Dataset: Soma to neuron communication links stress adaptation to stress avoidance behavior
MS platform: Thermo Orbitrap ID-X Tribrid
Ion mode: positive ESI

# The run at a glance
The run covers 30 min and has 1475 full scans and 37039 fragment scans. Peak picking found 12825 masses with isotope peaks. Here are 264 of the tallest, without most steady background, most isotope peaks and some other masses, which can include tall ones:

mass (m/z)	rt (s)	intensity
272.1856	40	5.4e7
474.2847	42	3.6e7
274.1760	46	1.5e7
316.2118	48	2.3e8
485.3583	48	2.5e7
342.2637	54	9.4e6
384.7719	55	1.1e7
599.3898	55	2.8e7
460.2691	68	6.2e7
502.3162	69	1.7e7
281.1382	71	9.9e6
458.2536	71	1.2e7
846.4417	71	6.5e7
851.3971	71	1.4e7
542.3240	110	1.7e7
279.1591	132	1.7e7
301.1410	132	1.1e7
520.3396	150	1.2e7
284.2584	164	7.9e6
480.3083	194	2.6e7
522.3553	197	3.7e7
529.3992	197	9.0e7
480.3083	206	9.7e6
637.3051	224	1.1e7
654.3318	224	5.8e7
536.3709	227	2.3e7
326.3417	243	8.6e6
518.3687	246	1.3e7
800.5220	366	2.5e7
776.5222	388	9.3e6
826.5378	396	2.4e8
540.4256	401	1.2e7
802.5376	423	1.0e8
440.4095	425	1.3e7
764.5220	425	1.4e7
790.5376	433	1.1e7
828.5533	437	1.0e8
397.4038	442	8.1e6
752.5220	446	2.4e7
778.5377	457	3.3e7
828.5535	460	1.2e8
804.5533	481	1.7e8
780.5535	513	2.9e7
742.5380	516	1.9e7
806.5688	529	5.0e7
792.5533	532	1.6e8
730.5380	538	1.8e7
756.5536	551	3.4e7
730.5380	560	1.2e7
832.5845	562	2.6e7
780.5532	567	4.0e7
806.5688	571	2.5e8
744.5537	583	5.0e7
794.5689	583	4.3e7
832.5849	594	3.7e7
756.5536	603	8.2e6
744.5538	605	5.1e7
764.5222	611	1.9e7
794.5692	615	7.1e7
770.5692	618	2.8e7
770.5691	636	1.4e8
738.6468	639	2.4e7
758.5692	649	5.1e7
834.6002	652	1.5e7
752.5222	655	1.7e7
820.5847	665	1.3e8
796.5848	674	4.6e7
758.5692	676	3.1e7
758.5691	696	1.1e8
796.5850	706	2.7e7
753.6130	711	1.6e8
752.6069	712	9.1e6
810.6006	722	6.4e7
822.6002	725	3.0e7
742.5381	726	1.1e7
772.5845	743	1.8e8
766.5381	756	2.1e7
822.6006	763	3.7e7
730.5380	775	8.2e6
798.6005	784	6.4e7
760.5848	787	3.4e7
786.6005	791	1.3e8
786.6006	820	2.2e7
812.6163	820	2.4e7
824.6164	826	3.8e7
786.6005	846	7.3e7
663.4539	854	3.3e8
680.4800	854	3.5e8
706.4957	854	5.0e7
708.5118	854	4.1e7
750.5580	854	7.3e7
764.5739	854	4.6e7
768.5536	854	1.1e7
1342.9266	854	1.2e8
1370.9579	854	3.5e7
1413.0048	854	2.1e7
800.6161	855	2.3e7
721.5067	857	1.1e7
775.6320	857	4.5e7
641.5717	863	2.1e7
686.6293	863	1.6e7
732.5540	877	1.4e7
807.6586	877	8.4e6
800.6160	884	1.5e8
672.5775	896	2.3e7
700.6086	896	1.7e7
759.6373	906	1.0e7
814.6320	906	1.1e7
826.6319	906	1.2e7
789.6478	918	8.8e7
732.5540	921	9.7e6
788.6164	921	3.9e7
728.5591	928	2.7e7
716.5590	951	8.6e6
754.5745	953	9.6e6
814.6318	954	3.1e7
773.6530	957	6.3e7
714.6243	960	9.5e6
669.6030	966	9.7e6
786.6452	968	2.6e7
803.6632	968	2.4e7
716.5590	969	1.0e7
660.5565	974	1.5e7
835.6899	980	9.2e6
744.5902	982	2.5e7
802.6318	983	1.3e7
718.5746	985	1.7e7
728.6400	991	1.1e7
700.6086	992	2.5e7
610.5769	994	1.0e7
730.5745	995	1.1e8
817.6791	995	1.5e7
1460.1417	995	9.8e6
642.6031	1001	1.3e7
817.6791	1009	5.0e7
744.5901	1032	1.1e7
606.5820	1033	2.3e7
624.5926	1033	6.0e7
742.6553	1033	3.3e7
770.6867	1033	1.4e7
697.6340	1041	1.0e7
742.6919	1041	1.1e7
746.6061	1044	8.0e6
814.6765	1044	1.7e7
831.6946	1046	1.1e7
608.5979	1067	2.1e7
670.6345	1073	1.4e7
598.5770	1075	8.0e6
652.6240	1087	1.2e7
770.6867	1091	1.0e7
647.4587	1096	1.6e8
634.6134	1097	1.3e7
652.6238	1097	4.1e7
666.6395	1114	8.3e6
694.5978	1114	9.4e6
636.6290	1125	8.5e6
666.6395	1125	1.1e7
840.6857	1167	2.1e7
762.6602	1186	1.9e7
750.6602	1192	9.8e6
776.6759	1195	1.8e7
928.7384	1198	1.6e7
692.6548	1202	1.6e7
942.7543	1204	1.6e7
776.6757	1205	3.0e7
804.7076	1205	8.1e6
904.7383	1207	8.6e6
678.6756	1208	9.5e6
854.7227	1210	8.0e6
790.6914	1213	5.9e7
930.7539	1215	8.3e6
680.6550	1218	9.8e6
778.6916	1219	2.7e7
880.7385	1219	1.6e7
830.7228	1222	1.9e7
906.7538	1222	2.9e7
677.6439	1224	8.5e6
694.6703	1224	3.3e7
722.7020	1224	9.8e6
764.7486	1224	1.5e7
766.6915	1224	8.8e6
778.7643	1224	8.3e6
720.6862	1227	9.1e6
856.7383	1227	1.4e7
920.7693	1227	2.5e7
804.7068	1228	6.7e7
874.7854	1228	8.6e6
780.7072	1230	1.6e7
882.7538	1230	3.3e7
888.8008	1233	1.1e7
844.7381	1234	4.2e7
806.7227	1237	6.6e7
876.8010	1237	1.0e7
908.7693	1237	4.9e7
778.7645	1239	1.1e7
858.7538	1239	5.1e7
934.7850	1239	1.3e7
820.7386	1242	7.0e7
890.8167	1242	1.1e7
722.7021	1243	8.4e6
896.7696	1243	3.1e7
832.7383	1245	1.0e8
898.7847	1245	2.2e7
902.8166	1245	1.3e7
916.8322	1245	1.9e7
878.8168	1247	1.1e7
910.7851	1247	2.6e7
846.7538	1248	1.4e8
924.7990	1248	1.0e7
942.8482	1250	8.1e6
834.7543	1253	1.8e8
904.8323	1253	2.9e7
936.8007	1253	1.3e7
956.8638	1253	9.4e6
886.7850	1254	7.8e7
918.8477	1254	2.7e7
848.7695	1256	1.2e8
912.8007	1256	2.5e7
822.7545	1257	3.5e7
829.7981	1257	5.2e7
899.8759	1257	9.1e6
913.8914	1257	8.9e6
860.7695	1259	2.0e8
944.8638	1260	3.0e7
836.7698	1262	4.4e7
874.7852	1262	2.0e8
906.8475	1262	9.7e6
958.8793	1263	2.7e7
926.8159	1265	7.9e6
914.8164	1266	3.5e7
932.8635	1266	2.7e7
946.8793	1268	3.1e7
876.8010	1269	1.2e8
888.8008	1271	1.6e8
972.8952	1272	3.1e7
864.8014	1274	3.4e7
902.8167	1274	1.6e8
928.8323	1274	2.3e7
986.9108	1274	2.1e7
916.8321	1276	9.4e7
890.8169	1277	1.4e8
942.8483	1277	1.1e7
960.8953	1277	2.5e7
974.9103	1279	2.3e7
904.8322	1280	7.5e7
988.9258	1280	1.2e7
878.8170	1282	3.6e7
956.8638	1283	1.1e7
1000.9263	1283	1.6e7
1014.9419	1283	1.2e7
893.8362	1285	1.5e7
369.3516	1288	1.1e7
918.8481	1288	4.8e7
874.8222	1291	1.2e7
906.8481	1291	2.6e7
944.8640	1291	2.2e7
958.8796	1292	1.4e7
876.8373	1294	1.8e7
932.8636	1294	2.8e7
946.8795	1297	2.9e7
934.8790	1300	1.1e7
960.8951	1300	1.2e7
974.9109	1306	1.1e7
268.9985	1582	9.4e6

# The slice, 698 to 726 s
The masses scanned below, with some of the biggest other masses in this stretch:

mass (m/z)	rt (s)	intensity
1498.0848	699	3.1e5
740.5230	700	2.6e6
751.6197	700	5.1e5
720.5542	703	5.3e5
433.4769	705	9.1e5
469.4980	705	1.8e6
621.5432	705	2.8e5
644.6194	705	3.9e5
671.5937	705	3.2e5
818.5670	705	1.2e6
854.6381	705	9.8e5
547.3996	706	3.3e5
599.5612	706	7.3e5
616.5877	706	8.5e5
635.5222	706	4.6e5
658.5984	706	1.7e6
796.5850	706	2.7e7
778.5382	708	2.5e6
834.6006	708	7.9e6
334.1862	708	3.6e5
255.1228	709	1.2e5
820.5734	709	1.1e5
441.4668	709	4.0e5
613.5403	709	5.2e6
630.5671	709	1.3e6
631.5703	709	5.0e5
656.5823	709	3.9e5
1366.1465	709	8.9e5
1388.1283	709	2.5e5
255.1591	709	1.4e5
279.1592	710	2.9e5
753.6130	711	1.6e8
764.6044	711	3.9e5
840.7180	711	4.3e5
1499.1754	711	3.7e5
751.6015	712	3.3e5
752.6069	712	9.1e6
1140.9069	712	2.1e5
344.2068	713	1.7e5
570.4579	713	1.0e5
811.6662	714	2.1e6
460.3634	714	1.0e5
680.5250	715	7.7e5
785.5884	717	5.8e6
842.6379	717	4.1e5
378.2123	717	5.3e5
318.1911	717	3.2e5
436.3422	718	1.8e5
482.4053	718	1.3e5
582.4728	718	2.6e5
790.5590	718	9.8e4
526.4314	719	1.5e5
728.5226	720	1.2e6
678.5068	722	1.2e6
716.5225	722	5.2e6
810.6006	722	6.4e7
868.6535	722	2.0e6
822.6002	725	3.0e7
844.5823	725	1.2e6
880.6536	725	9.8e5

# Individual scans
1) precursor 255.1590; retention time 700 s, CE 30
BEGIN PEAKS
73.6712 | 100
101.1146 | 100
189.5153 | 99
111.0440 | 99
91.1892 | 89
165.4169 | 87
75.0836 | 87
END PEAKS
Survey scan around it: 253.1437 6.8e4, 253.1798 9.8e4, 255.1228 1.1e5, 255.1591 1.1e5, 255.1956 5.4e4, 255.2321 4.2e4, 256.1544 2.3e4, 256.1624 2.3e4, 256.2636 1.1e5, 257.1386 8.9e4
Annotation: Ion formula probably C14H23O4+. This scan alone may not settle the call. Some main peaks are unassigned, so the spectrum may be mixed. The spectrum may be mixed.

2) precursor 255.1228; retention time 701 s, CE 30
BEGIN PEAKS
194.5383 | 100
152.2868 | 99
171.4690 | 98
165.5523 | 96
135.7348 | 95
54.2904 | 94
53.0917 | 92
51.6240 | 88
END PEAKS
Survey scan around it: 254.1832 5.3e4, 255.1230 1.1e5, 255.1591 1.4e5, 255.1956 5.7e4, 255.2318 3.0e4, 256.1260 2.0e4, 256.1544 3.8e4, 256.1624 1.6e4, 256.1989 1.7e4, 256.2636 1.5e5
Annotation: Ion formula probably C13H19O5+. Another ion of the same compound would help confirm this. Some main peaks are unassigned, so the spectrum may be mixed. The spectrum may be mixed.

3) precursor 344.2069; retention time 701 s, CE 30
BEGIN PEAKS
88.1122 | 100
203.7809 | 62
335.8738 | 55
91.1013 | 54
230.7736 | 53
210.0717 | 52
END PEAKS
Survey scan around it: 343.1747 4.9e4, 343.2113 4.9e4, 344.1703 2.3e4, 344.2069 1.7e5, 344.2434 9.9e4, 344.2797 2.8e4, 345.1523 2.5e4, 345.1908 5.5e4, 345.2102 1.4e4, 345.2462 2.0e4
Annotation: Ion formula probably C17H30NO6+. Another ion of the same compound would help confirm this. Some main peaks are unassigned, so the spectrum may be mixed.

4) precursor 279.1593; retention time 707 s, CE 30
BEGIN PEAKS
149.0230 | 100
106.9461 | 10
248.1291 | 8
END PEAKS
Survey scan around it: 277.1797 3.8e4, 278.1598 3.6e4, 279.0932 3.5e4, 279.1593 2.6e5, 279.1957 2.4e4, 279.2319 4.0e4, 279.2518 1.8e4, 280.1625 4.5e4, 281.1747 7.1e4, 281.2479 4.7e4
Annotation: Ion formula probably C16H23O4+. Confidence 0.89. Class: Benzene and substituted derivatives.
Possible structures for C16H22O4 [M+H]+ (probability):
  Dibutyl phthalate, CCCCOC(=O)c1ccccc1C(=O)OCCCC 26%
  Diisobutyl phthalate, CC(C)COC(=O)c1ccccc1C(=O)OCC(C)C 5%
  Octyl hydrogen phthalate, CCCCCCCCOC(=O)c1ccccc1C(=O)O 4%
  none of these 65%
Peaks:
  149.0230: C8H5O3+

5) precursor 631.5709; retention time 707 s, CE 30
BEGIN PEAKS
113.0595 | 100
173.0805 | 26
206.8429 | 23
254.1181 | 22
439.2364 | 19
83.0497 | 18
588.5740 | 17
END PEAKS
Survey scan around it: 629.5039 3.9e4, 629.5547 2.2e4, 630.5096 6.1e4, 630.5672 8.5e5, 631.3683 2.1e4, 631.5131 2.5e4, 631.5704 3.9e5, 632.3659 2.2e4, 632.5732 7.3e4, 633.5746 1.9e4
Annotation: Likely formula C37H72O6 ([M+NH4]+, ion C37H76NO6+). What was isolated is the M+1 isotope of that ion. Confidence 0.75.

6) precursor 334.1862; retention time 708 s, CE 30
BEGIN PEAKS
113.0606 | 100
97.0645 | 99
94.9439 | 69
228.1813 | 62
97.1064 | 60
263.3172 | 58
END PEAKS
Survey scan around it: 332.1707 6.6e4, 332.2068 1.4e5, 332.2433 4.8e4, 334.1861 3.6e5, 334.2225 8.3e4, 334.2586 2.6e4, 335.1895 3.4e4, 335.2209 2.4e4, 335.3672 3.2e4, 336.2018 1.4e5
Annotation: Ion formula C15H28NO7+; adduct and structure open. This scan alone may not settle the call.

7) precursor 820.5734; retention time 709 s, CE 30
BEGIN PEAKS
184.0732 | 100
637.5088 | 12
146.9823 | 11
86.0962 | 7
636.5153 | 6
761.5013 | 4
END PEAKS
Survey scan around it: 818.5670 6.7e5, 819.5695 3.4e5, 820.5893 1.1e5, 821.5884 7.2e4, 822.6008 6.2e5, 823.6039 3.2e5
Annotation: Ion formula probably C43H83NO11P+. Confidence 0.63. Class: Glycerophospholipids.
Peaks:
  184.0732: C5H15NO4P+
  86.0962: C5H12N+

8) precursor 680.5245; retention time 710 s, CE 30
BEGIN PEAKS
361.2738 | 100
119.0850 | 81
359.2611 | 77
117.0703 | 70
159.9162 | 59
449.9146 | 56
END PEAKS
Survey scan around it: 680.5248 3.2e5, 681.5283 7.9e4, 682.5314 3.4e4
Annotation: Ion formula probably C43H70NO5+. Confidence 0.72.
Peaks:
  361.2738: C23H37O3+
  359.2611: C26H33N+•
  119.0850: C9H11+
  117.0703: C9H9+

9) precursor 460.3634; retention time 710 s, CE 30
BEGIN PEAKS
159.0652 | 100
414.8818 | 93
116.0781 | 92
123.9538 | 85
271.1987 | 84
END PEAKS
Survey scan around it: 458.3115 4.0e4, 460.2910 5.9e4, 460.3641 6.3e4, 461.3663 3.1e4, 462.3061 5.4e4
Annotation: Ion formula probably C25H50NO6+. This scan alone may not settle the call. Some main peaks are unassigned, so the spectrum may be mixed.

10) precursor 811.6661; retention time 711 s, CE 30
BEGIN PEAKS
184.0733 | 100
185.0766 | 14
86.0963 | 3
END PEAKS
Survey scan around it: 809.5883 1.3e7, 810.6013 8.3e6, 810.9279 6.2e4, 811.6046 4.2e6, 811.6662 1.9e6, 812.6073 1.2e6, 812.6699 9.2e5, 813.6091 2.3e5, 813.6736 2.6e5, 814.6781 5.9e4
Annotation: Tentatively the lipid SM 42:3;O2 (C47H91N2O6P, [M+H]+). Confidence 0.58. The spectrum may be mixed.
Peaks:
  184.0733: C5H15NO4P+

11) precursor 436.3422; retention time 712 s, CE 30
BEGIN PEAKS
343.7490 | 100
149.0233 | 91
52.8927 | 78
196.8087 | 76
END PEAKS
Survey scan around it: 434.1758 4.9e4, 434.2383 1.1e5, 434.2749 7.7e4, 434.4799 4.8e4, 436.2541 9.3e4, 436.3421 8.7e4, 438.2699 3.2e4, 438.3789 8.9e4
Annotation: Ion formula C26H46NO4+; adduct and structure open. This scan alone may not settle the call. Some main peaks are unassigned, so the spectrum may be mixed. The spectrum may be mixed.

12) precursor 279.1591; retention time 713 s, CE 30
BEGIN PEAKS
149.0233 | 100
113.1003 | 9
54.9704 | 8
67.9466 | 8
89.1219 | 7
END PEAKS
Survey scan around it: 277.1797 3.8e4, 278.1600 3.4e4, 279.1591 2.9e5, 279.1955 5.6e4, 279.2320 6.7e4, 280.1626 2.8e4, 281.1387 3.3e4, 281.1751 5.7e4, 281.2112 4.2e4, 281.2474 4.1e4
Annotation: Ion formula probably C16H23O4+. Confidence 0.89. Class: Benzene and substituted derivatives.
Possible structures for C16H22O4 [M+H]+ (probability):
  Dibutyl phthalate, CCCCOC(=O)c1ccccc1C(=O)OCCCC 26%
  Octyl hydrogen phthalate, CCCCCCCCOC(=O)c1ccccc1C(=O)O 4%
  Diisobutyl phthalate, CC(C)COC(=O)c1ccccc1C(=O)OCC(C)C 4%
  none of these 66%
Peaks:
  149.0233: C8H5O3+

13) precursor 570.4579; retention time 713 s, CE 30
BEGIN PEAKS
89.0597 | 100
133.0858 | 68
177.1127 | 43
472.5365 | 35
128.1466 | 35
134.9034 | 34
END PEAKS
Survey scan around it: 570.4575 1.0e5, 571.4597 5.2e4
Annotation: Likely formula C29H60O9 ([M+NH4]+, ion C29H64NO9+). Confidence 0.89.
Peaks:
  177.1127: C8H17O4+
  133.0858: C6H13O3+
  89.0597: C4H9O2+

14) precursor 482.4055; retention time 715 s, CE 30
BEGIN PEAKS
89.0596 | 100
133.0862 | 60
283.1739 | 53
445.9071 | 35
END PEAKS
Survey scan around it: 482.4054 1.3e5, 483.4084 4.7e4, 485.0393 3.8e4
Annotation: Likely formula C25H52O7 ([M+NH4]+, ion C25H56NO7+). Confidence 0.92. Class: Organooxygen compounds. This scan alone may not settle the call.
Peaks:
  283.1739: C12H27O7+

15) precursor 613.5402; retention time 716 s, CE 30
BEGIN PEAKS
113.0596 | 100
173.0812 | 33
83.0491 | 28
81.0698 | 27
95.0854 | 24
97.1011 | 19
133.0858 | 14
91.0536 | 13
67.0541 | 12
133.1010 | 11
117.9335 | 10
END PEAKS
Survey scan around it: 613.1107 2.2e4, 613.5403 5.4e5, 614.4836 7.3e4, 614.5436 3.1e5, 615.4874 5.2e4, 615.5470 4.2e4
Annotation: Likely formula C37H72O6 ([M+H]+, ion C37H73O6+). Confidence 0.90.
Possible structures for C37H72O6 [M+H]+ (probability):
  CC(CCCCCCCCCCCCCCCCCCCCCCCCCCCCC(=O)O)OC1OC(C)C(O)CC1O 47%
  none of these 53%
Peaks:
  173.0812: C8H13O4+
  133.1010: C10H13+
  113.0596: C6H9O2+
  97.1011: C7H13+
  95.0854: C7H11+
  91.0536: C7H7+
  83.0491: C5H7O+
  81.0698: C6H9+
  67.0541: C5H7+

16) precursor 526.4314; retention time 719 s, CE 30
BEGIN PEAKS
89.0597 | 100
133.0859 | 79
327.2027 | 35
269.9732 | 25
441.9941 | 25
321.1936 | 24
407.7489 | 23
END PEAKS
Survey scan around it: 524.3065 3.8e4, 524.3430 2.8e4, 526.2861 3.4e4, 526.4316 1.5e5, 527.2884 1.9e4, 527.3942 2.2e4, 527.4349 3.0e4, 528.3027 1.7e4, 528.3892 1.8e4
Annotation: Likely formula C27H56O8 ([M+NH4]+, ion C27H60NO8+). This scan alone may not settle the call. Confidence 0.83.
Possible structures for C27H56O8 [M+NH4]+ (probability):
  CCCCCCCCCCCCCOCCOCCOCCOCCOCCOCCOCCO 21%
  CCCCCCCCCCCC(C)OCCOCCOCCOCCOCCOCCOCCO (in silico) 5%
  none of these 74%

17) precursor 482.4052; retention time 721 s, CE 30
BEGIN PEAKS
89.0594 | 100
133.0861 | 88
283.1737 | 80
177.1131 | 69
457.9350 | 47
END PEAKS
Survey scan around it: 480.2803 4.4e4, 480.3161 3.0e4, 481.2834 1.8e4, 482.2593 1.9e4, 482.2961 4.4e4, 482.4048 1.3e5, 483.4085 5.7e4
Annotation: Tentatively CCCCCCCCCCCCCOCCOCCOCCOCCOCCOCCO or a related isomer (C25H52O7, [M+NH4]+).

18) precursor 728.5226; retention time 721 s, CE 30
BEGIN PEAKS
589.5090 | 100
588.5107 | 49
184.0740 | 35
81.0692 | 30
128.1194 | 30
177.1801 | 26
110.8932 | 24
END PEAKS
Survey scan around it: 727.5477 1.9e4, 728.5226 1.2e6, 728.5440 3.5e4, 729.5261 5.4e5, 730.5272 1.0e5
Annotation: Tentatively the lipid PC 32:3 (C40H74NO8P, [M+H]+). Confidence 0.68.
Peaks:
  588.5107: C34H71NO4P+
  184.0740: C5H15NO4P+
  81.0692: C6H9+

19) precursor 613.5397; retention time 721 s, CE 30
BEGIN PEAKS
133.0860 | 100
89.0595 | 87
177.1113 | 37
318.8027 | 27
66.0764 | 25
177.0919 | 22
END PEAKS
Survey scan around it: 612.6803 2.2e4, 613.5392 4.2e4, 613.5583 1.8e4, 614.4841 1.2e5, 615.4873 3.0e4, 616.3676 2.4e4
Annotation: Ion formula C37H73O6+; adduct and structure open. This scan alone may not settle the call. Confidence 0.94.

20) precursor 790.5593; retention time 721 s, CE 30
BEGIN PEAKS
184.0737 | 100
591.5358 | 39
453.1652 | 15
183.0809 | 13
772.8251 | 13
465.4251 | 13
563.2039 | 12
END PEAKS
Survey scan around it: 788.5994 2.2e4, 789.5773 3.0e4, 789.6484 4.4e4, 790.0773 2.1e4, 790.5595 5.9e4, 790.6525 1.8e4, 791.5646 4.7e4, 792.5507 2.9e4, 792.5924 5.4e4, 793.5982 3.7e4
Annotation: Ion formula probably C42H81NO10P+. Confidence 0.74.
Peaks:
  184.0737: C5H15NO4P+
  183.0809: C13H11O+

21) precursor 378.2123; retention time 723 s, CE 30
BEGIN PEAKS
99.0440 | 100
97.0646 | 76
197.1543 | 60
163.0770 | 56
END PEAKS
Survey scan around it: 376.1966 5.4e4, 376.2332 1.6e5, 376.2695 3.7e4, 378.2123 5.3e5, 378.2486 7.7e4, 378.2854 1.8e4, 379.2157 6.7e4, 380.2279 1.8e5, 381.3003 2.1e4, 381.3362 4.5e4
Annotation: Ion formula probably C17H32NO8+. This scan alone may not settle the call. Confidence 0.83.
Peaks:
  99.0440: C5H7O2+
  97.0646: C6H9O+

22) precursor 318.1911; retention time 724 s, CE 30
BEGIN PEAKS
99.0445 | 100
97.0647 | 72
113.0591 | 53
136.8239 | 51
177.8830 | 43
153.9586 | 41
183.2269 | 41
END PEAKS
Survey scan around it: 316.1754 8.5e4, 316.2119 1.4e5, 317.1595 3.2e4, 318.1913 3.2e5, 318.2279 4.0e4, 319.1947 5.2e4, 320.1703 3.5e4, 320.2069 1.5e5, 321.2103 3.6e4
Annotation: Ion formula probably C15H28NO6+. Confidence 0.79.
Peaks:
  113.0591: C6H9O2+
  99.0445: C5H7O2+
  97.0647: C6H9O+

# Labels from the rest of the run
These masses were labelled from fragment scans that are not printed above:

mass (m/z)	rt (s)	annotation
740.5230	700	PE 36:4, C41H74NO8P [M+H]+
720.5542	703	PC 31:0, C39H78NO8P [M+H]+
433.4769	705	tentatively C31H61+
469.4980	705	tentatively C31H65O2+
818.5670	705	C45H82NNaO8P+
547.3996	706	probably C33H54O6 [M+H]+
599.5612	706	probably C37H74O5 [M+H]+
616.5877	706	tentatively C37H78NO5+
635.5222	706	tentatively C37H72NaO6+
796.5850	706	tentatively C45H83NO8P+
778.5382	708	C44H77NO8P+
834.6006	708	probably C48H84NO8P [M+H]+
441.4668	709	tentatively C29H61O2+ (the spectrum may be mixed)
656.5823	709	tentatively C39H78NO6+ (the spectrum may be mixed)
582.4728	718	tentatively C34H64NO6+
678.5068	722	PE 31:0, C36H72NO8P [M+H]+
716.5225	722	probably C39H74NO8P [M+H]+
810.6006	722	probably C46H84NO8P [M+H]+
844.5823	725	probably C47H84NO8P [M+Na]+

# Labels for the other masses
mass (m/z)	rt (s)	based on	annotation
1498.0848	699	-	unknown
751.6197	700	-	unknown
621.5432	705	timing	probably [M+Na]+ of the molecule that gives 599.5612 (C37H74O5)
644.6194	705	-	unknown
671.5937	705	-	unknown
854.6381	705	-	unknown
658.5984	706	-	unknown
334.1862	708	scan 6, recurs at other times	probably C15H28NO7+ (perhaps background, or a peak's tail)
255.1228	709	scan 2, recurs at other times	tentatively C13H19O5+ (the spectrum may be mixed) (perhaps background, or a peak's tail)
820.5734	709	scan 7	tentatively C43H83NO11P+
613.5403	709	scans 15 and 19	probably C37H72O6 [M+H]+
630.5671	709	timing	probably [M+NH4]+ of the molecule that gives 613.5403 (C37H72O6)
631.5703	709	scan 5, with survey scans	probably an isotope peak of 630.5671
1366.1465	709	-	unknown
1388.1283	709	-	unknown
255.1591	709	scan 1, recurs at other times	tentatively C14H23O4+ (the spectrum may be mixed) (perhaps background, or a peak's tail)
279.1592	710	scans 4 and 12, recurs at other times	tentatively C16H23O4+ (perhaps background, or a peak's tail)
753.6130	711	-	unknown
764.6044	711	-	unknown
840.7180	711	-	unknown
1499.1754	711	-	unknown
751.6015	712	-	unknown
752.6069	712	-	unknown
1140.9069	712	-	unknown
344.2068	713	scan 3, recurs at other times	tentatively C17H30NO6+ (the spectrum may be mixed) (perhaps background, or a peak's tail)
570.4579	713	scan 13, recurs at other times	probably C29H60O9 [M+NH4]+ (perhaps background, or a peak's tail)
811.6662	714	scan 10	tentatively SM 42:3;O2, C47H91N2O6P [M+H]+ (the spectrum may be mixed)
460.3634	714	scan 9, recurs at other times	tentatively C25H50NO6+ (the spectrum may be mixed) (perhaps background, or a peak's tail)
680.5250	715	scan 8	tentatively C43H70NO5+
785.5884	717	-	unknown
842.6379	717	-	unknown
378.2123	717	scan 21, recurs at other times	tentatively C17H32NO8+ (perhaps background, or a peak's tail)
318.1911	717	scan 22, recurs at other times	tentatively C15H28NO6+ (perhaps background, or a peak's tail)
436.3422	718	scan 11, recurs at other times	probably C26H46NO4+ (the spectrum may be mixed) (perhaps background, or a peak's tail)
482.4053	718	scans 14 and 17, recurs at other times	tentatively CCCCCCCCCCCCCOCCOCCOCCOCCOCCOCCO or an isomer, C25H52O7 [M+NH4]+, usually a lab contaminant (perhaps background, or a peak's tail)
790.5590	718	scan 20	tentatively C42H81NO10P+
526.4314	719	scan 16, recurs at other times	probably C27H56O8 [M+NH4]+ (perhaps background, or a peak's tail)
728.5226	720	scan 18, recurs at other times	tentatively PC 32:3, C40H74NO8P [M+H]+ (perhaps background, or a peak's tail)
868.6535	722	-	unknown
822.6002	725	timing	probably [M+H]+ of the molecule that gives 844.5823 (C47H84NO8P)
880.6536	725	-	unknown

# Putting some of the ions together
- At 706 s, 2 masses probably come from one molecule, C37H74O5: 599.5612 [M+H]+ and 621.5432 [M+Na]+.
- At 709 s, 2 masses probably come from one molecule, C37H72O6: 613.5403 [M+H]+ and 630.5671 [M+NH4]+.
- At 725 s, 2 masses probably come from one molecule, C47H84NO8P: 844.5823 [M+Na]+ and 822.6002 [M+H]+.